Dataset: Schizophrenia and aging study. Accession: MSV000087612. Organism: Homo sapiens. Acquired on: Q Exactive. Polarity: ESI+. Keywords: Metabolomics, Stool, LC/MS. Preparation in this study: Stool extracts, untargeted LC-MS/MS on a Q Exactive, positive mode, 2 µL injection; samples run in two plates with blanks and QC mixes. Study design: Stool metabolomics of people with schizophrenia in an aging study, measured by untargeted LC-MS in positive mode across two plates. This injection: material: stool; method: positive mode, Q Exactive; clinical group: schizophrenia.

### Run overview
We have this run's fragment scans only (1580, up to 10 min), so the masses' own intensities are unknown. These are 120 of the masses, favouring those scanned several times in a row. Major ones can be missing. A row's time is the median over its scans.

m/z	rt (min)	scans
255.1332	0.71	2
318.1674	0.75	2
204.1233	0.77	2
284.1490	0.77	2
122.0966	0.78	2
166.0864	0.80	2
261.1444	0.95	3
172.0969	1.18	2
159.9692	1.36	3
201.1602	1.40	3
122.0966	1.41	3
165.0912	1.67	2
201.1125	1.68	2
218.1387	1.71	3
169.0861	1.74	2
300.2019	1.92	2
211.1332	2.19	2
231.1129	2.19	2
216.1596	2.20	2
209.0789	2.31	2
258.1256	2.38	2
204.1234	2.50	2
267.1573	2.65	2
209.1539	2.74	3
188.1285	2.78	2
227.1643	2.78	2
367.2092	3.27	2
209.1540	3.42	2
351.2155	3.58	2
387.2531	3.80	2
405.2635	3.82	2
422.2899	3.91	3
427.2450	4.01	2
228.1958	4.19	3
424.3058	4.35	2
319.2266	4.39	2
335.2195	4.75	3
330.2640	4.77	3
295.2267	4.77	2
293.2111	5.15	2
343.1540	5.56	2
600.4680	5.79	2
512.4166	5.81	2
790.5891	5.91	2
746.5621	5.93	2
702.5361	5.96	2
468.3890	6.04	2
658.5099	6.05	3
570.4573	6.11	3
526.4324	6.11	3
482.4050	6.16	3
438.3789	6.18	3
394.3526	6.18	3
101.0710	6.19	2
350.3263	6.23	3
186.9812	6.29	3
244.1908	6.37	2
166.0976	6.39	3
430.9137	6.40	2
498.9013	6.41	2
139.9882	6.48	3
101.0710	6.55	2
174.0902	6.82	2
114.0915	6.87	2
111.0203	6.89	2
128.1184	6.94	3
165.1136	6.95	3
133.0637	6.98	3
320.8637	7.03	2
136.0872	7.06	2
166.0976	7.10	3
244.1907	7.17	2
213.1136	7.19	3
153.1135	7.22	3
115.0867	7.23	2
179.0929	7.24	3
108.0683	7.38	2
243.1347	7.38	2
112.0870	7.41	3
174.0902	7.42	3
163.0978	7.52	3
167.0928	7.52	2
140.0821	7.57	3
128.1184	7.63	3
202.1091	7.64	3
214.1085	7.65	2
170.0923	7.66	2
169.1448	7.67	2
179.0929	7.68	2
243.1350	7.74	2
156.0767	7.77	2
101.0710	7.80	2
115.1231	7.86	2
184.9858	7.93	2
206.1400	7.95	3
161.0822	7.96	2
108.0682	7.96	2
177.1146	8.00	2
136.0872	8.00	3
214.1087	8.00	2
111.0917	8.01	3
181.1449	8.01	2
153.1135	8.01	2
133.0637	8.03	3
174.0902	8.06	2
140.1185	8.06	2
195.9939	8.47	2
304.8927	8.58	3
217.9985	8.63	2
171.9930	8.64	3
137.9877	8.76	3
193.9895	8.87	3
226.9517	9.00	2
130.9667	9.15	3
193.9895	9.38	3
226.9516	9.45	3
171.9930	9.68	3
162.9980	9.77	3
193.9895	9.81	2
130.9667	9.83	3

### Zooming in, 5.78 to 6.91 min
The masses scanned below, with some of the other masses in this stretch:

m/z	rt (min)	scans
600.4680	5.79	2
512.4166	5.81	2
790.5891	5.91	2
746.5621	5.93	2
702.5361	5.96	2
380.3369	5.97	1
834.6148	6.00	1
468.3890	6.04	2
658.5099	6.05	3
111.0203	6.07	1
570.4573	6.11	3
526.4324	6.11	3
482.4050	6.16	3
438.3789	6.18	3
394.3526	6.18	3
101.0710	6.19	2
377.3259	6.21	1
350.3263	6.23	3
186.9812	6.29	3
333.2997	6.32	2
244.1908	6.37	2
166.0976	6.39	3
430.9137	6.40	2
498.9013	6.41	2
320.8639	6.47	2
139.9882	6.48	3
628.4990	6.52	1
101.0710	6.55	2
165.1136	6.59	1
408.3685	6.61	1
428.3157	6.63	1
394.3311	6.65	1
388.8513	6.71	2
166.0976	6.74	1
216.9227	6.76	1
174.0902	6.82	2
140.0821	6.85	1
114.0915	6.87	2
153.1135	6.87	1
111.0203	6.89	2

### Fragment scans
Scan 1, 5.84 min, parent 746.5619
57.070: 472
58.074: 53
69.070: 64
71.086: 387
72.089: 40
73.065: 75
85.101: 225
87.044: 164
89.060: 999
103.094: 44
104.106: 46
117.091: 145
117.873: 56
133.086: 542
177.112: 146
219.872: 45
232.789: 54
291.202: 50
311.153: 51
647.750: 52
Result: C37H80NO13+; most likely C37H76O13 as [M+NH4]+. No structure assigned. Estimated probability 0.96. Likely class: Organooxygen compounds.
Annotated peaks: m/z 57.070 C4H9+; m/z 69.070 C5H9+; m/z 71.086 C5H11+; m/z 73.065 C4H9O+; m/z 85.101 C6H13+; m/z 87.044 C4H7O2+; m/z 89.060 C4H9O2+; m/z 117.091 C6H13O2+; m/z 133.086 C6H13O3+; m/z 177.112 C8H17O4+

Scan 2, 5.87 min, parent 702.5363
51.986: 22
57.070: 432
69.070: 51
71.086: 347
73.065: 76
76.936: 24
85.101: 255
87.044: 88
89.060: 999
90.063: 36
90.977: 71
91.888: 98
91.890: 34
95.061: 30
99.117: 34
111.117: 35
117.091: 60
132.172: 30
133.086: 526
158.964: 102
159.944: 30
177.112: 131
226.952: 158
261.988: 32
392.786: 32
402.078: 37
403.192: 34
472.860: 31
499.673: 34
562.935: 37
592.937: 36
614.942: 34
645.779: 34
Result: C35H76NO12+; most likely C35H72O12 as [M+NH4]+. No structure assigned. Estimated probability 0.93. Likely class: Organooxygen compounds.
Annotated peaks: m/z 57.070 C4H9+; m/z 69.070 C5H9+; m/z 71.086 C5H11+; m/z 73.065 C4H9O+; m/z 85.101 C6H13+; m/z 87.044 C4H7O2+; m/z 89.060 C4H9O2+; m/z 117.091 C6H13O2+; m/z 133.086 C6H13O3+; m/z 177.112 C8H17O4+

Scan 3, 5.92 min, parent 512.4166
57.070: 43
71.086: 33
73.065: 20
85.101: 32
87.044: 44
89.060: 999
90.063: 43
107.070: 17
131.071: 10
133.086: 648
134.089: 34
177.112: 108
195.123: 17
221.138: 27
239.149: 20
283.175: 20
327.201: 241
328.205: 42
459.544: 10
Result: C26H58NO8+; most likely C26H54O8 as [M+NH4]+. No structure assigned. Estimated probability 0.95. Likely class: Organooxygen compounds.
Annotated peaks: m/z 57.070 C4H9+; m/z 87.044 C4H7O2+; m/z 89.060 C4H9O2+; m/z 133.086 C6H13O3+; m/z 177.112 C8H17O4+; m/z 327.201 C14H31O8+ loss of C12H27N

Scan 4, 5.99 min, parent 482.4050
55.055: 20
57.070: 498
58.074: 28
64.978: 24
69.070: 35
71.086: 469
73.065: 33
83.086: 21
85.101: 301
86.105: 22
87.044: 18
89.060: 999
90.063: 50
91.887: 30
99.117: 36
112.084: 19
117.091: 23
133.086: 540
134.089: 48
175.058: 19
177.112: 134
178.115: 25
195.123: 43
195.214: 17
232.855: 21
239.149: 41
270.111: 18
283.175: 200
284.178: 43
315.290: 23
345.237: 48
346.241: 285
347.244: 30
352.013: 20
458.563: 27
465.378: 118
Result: C25H56NO7+; most likely C25H52O7 as [M+NH4]+. No structure assigned. Estimated probability 0.98. Likely class: Organooxygen compounds.
Annotated peaks: m/z 57.070 C4H9+; m/z 71.086 C5H11+; m/z 85.101 C6H13+; m/z 195.123 C8H19O5+; m/z 239.149 C10H23O6+; m/z 283.175 C12H27O7+ loss of C13H29N; m/z 465.378 C25H53O7+ loss of NH3

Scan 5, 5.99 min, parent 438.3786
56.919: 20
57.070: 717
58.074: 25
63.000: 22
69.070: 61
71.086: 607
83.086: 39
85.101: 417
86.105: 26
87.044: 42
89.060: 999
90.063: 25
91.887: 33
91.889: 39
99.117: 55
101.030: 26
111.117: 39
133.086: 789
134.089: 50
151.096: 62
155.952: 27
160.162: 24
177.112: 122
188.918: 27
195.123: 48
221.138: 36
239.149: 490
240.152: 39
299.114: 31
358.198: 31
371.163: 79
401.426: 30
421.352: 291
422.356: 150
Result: C23H52NO6+; most likely C23H48O6 as [M+NH4]+. No structure assigned. Estimated probability 0.97. Likely class: Organooxygen compounds.
Annotated peaks: m/z 57.070 C4H9+; m/z 69.070 C5H9+; m/z 71.086 C5H11+; m/z 85.101 C6H13+; m/z 87.044 C4H7O2+; m/z 99.117 C7H15+; m/z 151.096 C6H15O4+; m/z 195.123 C8H19O5+; m/z 239.149 C10H23O6+ loss of C13H29N; m/z 421.352 C23H49O6+ loss of NH3

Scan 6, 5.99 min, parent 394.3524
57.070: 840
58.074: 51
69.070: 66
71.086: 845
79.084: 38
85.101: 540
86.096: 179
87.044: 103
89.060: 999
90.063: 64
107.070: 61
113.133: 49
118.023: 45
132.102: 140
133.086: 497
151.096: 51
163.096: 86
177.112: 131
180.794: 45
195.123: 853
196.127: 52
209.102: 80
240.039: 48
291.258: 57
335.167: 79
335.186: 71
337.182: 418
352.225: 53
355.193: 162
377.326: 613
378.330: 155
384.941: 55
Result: C21H48NO5+; most likely C21H44O5 as [M+NH4]+. No structure assigned. Estimated probability 0.96. Likely class: Organooxygen compounds.
Annotated peaks: m/z 57.070 C4H9+; m/z 69.070 C5H9+; m/z 71.086 C5H11+; m/z 85.101 C6H13+; m/z 87.044 C4H7O2+; m/z 107.070 C4H11O3+; m/z 113.133 C8H17+; m/z 151.096 C6H15O4+; m/z 163.096 C7H15O4+; m/z 195.123 C8H19O5+ loss of C13H29N; m/z 377.326 C21H45O5+ loss of NH3

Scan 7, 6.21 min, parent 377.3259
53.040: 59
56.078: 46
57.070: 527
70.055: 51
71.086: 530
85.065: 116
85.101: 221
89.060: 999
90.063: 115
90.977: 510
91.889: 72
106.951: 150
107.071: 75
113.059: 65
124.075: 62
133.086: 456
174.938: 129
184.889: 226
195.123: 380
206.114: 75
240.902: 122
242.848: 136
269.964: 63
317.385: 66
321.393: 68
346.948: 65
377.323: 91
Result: This mass peaks at the same time as that of scan 6, and the two masses fit one molecule, C21H44O5, as [M+NH4]+ there and [M+H]+ here. [M+H]+ of C21H44O5; a weak lead is 2-[2-[2-(2-tridecoxyethoxy)ethoxy]ethoxy]ethanol, CCCCCCCCCCCCCOCCOCCOCCOCCO or something close to it. Estimated probability 0.53. Likely class: Organooxygen compounds.
Annotated peaks: m/z 57.070 C4H9+; m/z 71.086 C5H11+; m/z 85.065 C5H9O+; m/z 85.101 C6H13+; m/z 107.071 C4H11O3+; m/z 113.059 C6H9O2+; m/z 195.123 C8H19O5+ loss of C13H26; m/z 377.323 C21H45O5+ (precursor)

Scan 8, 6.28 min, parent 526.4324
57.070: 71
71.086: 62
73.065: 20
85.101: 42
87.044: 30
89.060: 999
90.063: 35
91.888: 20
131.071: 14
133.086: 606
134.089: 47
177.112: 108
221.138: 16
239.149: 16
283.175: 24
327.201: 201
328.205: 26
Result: C27H60NO8+; most likely C27H56O8 as [M+NH4]+. No structure assigned. Estimated probability 0.98. Likely class: Organooxygen compounds.
Chance of each structure for C27H56O8 [M+NH4]+: CCCCCCCCCCCCCOCCOCCOCCOCCOCCOCCOCCO: 0.19; CCCCCCCCCCCC(C)OCCOCCOCCOCCOCCOCCOCCO (in silico): 0.10; not listed: 0.71
Annotated peaks: m/z 57.070 C4H9+; m/z 71.086 C5H11+; m/z 85.101 C6H13+; m/z 327.201 C14H31O8+ loss of C13H29N

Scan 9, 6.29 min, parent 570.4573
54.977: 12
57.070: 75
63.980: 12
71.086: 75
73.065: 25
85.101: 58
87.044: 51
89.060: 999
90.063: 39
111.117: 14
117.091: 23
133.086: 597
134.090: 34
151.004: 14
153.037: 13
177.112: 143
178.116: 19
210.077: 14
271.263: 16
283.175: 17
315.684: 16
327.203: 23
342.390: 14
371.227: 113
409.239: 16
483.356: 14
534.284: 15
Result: C29H64NO9+; most likely C29H60O9 as [M+NH4]+. No structure assigned. Estimated probability 0.95. Likely class: Organooxygen compounds.
Chance of each structure for C29H60O9 [M+NH4]+: CCCCCCCCCCCC(C)OCCOCCOCCOCCOCCOCCOCCOCCO: 0.26; CCCCCCCCCCCCCOCCOCCOCCOCCOCCOCCOCCOCCO: 0.14; CCCCCCCCCCC(CC)OCCOCCOCCOCCOCCOCCOCCOCCO (in silico): 0.04; CCCCCCC(CCCCCC)OCCOCCOCCOCCOCCOCCOCCOCCO (in silico): 0.03; not listed: 0.53
Annotated peaks: m/z 57.070 C4H9+; m/z 71.086 C5H11+; m/z 85.101 C6H13+; m/z 87.044 C4H7O2+; m/z 89.060 C4H9O2+; m/z 133.086 C6H13O3+; m/z 177.112 C8H17O4+; m/z 371.227 C16H35O9+ loss of C13H29N

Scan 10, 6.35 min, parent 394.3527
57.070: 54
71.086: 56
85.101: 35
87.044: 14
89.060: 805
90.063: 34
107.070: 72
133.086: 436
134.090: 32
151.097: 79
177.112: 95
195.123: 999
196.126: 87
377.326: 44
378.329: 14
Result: Elutes with scan 7, and together they fit one molecule, C21H44O5, as [M+H]+ there and [M+NH4]+ here. That would make the ion C21H48NO5+.
Chance of each structure for C21H44O5 [M+NH4]+: 2-[2-[2-(2-tridecoxyethoxy)ethoxy]ethoxy]ethanol, CCCCCCCCCCCCCOCCOCCOCCOCCO: 0.13; 2-[2-[2-(2-tridecan-7-yloxyethoxy)ethoxy]ethoxy]ethanol, CCCCCCC(CCCCCC)OCCOCCOCCOCCO: 0.06; CCCCCCCCCCCC(C)OCCOCCOCCOCCO (in silico): 0.04; not listed: 0.77
Annotated peaks: m/z 57.070 C4H9+; m/z 71.086 C5H11+; m/z 107.070 C4H11O3+; m/z 151.097 C6H15O4+; m/z 195.123 C8H19O5+ loss of C13H29N; m/z 377.326 C21H45O5+ loss of NH3

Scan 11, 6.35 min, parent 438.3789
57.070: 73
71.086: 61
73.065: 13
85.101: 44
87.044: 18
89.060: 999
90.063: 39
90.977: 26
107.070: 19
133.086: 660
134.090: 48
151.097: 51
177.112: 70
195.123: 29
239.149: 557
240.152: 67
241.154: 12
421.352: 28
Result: C23H52NO6+; most likely C23H48O6 as [M+NH4]+. No structure assigned. Estimated probability 0.90. Likely class: Organooxygen compounds.
Chance of each structure for C23H48O6 [M+NH4]+: 2-[2-[2-[2-(2-tridecoxyethoxy)ethoxy]ethoxy]ethoxy]ethanol, CCCCCCCCCCCCCOCCOCCOCCOCCOCCO: 0.13; CCCCCCCCCCCC(C)OCCOCCOCCOCCOCCO (in silico): 0.08; CCCCCCCC(CCCCC)OCCOCCOCCOCCOCCO: 0.03; not listed: 0.76
Annotated peaks: m/z 57.070 C4H9+; m/z 71.086 C5H11+; m/z 85.101 C6H13+; m/z 151.097 C6H15O4+; m/z 239.149 C10H23O6+ loss of C13H29N

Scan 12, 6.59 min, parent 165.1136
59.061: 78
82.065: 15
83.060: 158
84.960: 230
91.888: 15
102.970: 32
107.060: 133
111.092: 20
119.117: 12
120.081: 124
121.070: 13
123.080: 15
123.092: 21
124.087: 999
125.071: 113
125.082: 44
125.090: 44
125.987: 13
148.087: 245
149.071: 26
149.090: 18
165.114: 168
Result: The ion is C8H13N4+. Estimated probability 1.00.
Annotated peaks: m/z 59.061 C2H7N2+ loss of C6H6N2; m/z 83.060 C4H7N2+ loss of C4H6N2; m/z 107.060 C6H7N2+ loss of C2H6N2; m/z 124.087 C6H10N3+ loss of C2H3N; m/z 125.082 C5H9N4+ loss of C3H4; m/z 148.087 C8H10N3+ loss of NH3; m/z 165.114 C8H13N4+ (precursor)

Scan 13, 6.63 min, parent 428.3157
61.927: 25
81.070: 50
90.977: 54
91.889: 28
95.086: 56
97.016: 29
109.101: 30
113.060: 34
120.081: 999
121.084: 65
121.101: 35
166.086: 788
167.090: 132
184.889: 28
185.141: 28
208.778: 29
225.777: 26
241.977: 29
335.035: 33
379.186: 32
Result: C27H41NO3, seen as [M+H]+: FA 18:2 amide of phenylalanine. Class: N-acyl amide.
Annotated peaks: m/z 81.070 C6H9+; m/z 95.086 C7H11+; m/z 109.101 C8H13+; m/z 120.081 C8H10N+; m/z 121.101 C9H13+; m/z 166.086 C9H12NO2+

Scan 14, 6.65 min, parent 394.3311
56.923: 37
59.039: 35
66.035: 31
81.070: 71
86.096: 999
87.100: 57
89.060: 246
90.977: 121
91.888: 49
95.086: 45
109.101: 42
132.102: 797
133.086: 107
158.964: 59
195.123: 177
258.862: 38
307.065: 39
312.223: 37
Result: C24H44NO3+; most likely C24H43NO3 as [M+H]+. No structure assigned. Estimated probability 0.93. Likely class: Carboxylic acids and derivatives.
Annotated peaks: m/z 81.070 C6H9+; m/z 86.096 C5H12N+; m/z 95.086 C7H11+; m/z 109.101 C8H13+; m/z 132.102 C6H14NO2+

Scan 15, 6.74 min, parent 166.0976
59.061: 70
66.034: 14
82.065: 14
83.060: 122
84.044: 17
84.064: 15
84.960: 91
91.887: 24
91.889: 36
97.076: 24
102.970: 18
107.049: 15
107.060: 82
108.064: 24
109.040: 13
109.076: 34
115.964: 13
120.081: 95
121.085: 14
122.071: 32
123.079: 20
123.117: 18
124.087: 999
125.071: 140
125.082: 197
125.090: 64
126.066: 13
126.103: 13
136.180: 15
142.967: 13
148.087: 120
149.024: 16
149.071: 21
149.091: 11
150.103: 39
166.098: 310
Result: C8H12N3O+; most likely C8H11N3O as [M+H]+. No structure assigned. Estimated probability 0.88.
Chance of each structure for C8H11N3O [M+H]+: N-(2,5-dimethylpyrimidin-4-yl)acetamide, CC(=O)Nc1nc(C)ncc1C (in silico): 0.09; CC(=O)Nc1cnc(C)nc1C (in silico): 0.04; CC(=O)Nc1nc(C)cnc1C (in silico): 0.04; not listed: 0.83
Annotated peaks: m/z 59.061 C2H7N2+ loss of C6H5NO; m/z 83.060 C4H7N2+ loss of C4H5NO; m/z 107.060 C6H7N2+ loss of C2H5NO; m/z 124.087 C6H10N3+ loss of C2H2O; m/z 125.071 C6H9N2O+ loss of C2H3N; m/z 148.087 C8H10N3+ loss of H2O; m/z 166.098 C8H12N3O+ (precursor)

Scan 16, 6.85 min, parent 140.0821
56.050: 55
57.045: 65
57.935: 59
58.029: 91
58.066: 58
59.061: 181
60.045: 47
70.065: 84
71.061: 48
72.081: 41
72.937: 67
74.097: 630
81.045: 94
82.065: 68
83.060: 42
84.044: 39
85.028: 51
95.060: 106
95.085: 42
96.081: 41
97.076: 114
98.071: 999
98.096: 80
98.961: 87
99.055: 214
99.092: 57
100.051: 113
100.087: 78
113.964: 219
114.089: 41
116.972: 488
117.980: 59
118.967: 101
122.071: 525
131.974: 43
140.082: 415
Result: C6H10N3O+; most likely C6H9N3O as [M+H]+. No structure assigned. Estimated probability 0.91.
Annotated peaks: m/z 56.050 C3H6N+ loss of C3H4N2O; m/z 57.045 C2H5N2+ loss of C4H5NO; m/z 58.029 C2H4NO+ loss of C4H6N2; m/z 58.066 C3H8N+ loss of C3H2N2O; m/z 59.061 C2H7N2+ loss of C4H3NO; m/z 60.045 C2H6NO+ loss of C4H4N2; m/z 70.065 C4H8N+ loss of C2H2N2O; m/z 71.061 C3H7N2+ loss of C3H3NO; m/z 72.081 C4H10N+ loss of C2N2O; m/z 81.045 C4H5N2+ loss of C2H5NO; m/z 82.065 C5H8N+ loss of CH2N2O; m/z 83.060 C4H7N2+ loss of C2H3NO; m/z 95.060 C5H7N2+ loss of CH3NO; m/z 97.076 C5H9N2+ loss of HNCO; m/z 98.071 C4H8N3+ loss of C2H2O; m/z 99.055 C4H7N2O+ loss of C2H3N; m/z 100.051 C3H6N3O+ loss of C3H4; m/z 122.071 C6H8N3+ loss of H2O; m/z 140.082 C6H10N3O+ (precursor)

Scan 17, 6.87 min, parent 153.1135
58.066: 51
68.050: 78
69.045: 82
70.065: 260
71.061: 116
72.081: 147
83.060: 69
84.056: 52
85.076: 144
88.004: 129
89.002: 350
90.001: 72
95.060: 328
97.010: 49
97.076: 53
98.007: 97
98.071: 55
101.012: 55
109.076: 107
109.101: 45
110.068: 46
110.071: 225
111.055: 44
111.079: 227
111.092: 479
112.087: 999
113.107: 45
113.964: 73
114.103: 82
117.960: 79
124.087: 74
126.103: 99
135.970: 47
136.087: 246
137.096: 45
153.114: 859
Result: The ion is C7H13N4+. Estimated probability 1.00.
Annotated peaks: m/z 58.066 C3H8N+ loss of C4H5N3; m/z 68.050 C4H6N+ loss of C3H7N3; m/z 69.045 C3H5N2+ loss of C4H8N2; m/z 70.065 C4H8N+ loss of C3H5N3; m/z 71.061 C3H7N2+ loss of C4H6N2; m/z 72.081 C4H10N+ loss of C3H3N3; m/z 83.060 C4H7N2+ loss of C3H6N2; m/z 84.056 C3H6N3+ loss of C4H7N; m/z 85.076 C4H9N2+ loss of C3H4N2; m/z 95.060 C5H7N2+ loss of C2H6N2; m/z 97.076 C5H9N2+ loss of C2H4N2; m/z 98.071 C4H8N3+ loss of C3H5N; m/z 109.076 C6H9N2+ loss of CH4N2; m/z 110.071 C5H8N3+ loss of C2H5N; m/z 111.092 C6H11N2+ loss of CH2N2; m/z 112.087 C5H10N3+ loss of C2H3N; m/z 113.107 C6H13N2+ loss of CN2; m/z 114.103 C5H12N3+ loss of C2HN; m/z 124.087 C6H10N3+ loss of CH3N; m/z 126.103 C6H12N3+ loss of HCN; m/z 136.087 C7H10N3+ loss of NH3; m/z 153.114 C7H13N4+ (precursor)

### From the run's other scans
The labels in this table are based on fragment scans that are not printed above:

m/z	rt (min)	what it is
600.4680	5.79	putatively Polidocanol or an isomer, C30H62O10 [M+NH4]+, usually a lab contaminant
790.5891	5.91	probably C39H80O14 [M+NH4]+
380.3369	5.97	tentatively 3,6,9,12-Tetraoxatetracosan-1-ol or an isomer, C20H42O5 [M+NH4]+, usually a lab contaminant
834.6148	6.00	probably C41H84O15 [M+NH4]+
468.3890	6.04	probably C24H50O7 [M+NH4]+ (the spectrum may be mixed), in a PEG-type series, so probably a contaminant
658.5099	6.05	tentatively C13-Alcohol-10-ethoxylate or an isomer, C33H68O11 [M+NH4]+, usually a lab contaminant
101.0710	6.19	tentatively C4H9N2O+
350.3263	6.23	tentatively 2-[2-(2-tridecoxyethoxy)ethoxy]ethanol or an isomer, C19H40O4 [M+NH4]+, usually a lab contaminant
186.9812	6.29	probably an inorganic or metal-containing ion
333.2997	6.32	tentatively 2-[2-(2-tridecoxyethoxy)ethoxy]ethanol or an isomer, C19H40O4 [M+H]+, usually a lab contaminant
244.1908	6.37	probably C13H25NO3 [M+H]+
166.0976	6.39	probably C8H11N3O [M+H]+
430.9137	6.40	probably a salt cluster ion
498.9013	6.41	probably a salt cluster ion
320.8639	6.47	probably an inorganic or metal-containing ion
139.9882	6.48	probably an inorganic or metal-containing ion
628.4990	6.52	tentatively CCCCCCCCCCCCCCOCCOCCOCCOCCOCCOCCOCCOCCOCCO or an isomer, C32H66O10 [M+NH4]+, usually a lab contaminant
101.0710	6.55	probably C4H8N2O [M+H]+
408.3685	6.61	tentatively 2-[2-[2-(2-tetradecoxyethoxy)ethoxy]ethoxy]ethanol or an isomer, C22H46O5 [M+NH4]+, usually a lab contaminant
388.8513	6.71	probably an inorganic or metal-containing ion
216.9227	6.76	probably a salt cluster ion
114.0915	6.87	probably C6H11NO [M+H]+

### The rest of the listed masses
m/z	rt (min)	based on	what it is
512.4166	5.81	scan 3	probably C26H54O8 [M+NH4]+, in a PEG-type series, so probably a contaminant
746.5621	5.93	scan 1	probably C37H76O13 [M+NH4]+
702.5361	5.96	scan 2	probably C35H72O12 [M+NH4]+
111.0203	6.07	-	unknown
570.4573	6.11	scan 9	probably C29H60O9 [M+NH4]+, in a PEG-type series, so probably a contaminant
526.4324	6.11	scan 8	probably C27H56O8 [M+NH4]+, in a PEG-type series, so probably a contaminant
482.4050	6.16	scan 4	probably C25H52O7 [M+NH4]+, in a PEG-type series, so probably a contaminant
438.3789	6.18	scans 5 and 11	probably C23H48O6 [M+NH4]+, in a PEG-type series, so probably a contaminant
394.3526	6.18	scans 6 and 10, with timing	probably [M+NH4]+ of the molecule that gives 377.3259 (C21H44O5), usually a lab contaminant
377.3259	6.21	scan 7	tentatively 2-[2-[2-(2-tridecoxyethoxy)ethoxy]ethoxy]ethanol or an isomer, C21H44O5 [M+H]+, usually a lab contaminant
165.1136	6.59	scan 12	C8H13N4+
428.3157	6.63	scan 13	putatively FA 18:2 amide of phenylalanine, C27H41NO3 [M+H]+
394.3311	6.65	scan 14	probably C24H43NO3 [M+H]+
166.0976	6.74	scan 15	probably C8H11N3O [M+H]+
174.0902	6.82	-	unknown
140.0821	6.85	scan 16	probably C6H9N3O [M+H]+
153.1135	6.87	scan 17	C7H13N4+
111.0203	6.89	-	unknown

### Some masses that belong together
- At 6.21 min, 2 masses probably come from one molecule, tentatively 2-[2-[2-(2-tridecoxyethoxy)ethoxy]ethoxy]ethanol or an isomer (C21H44O5), usually a lab contaminant: 377.3259 [M+H]+ and 394.3526 [M+NH4]+.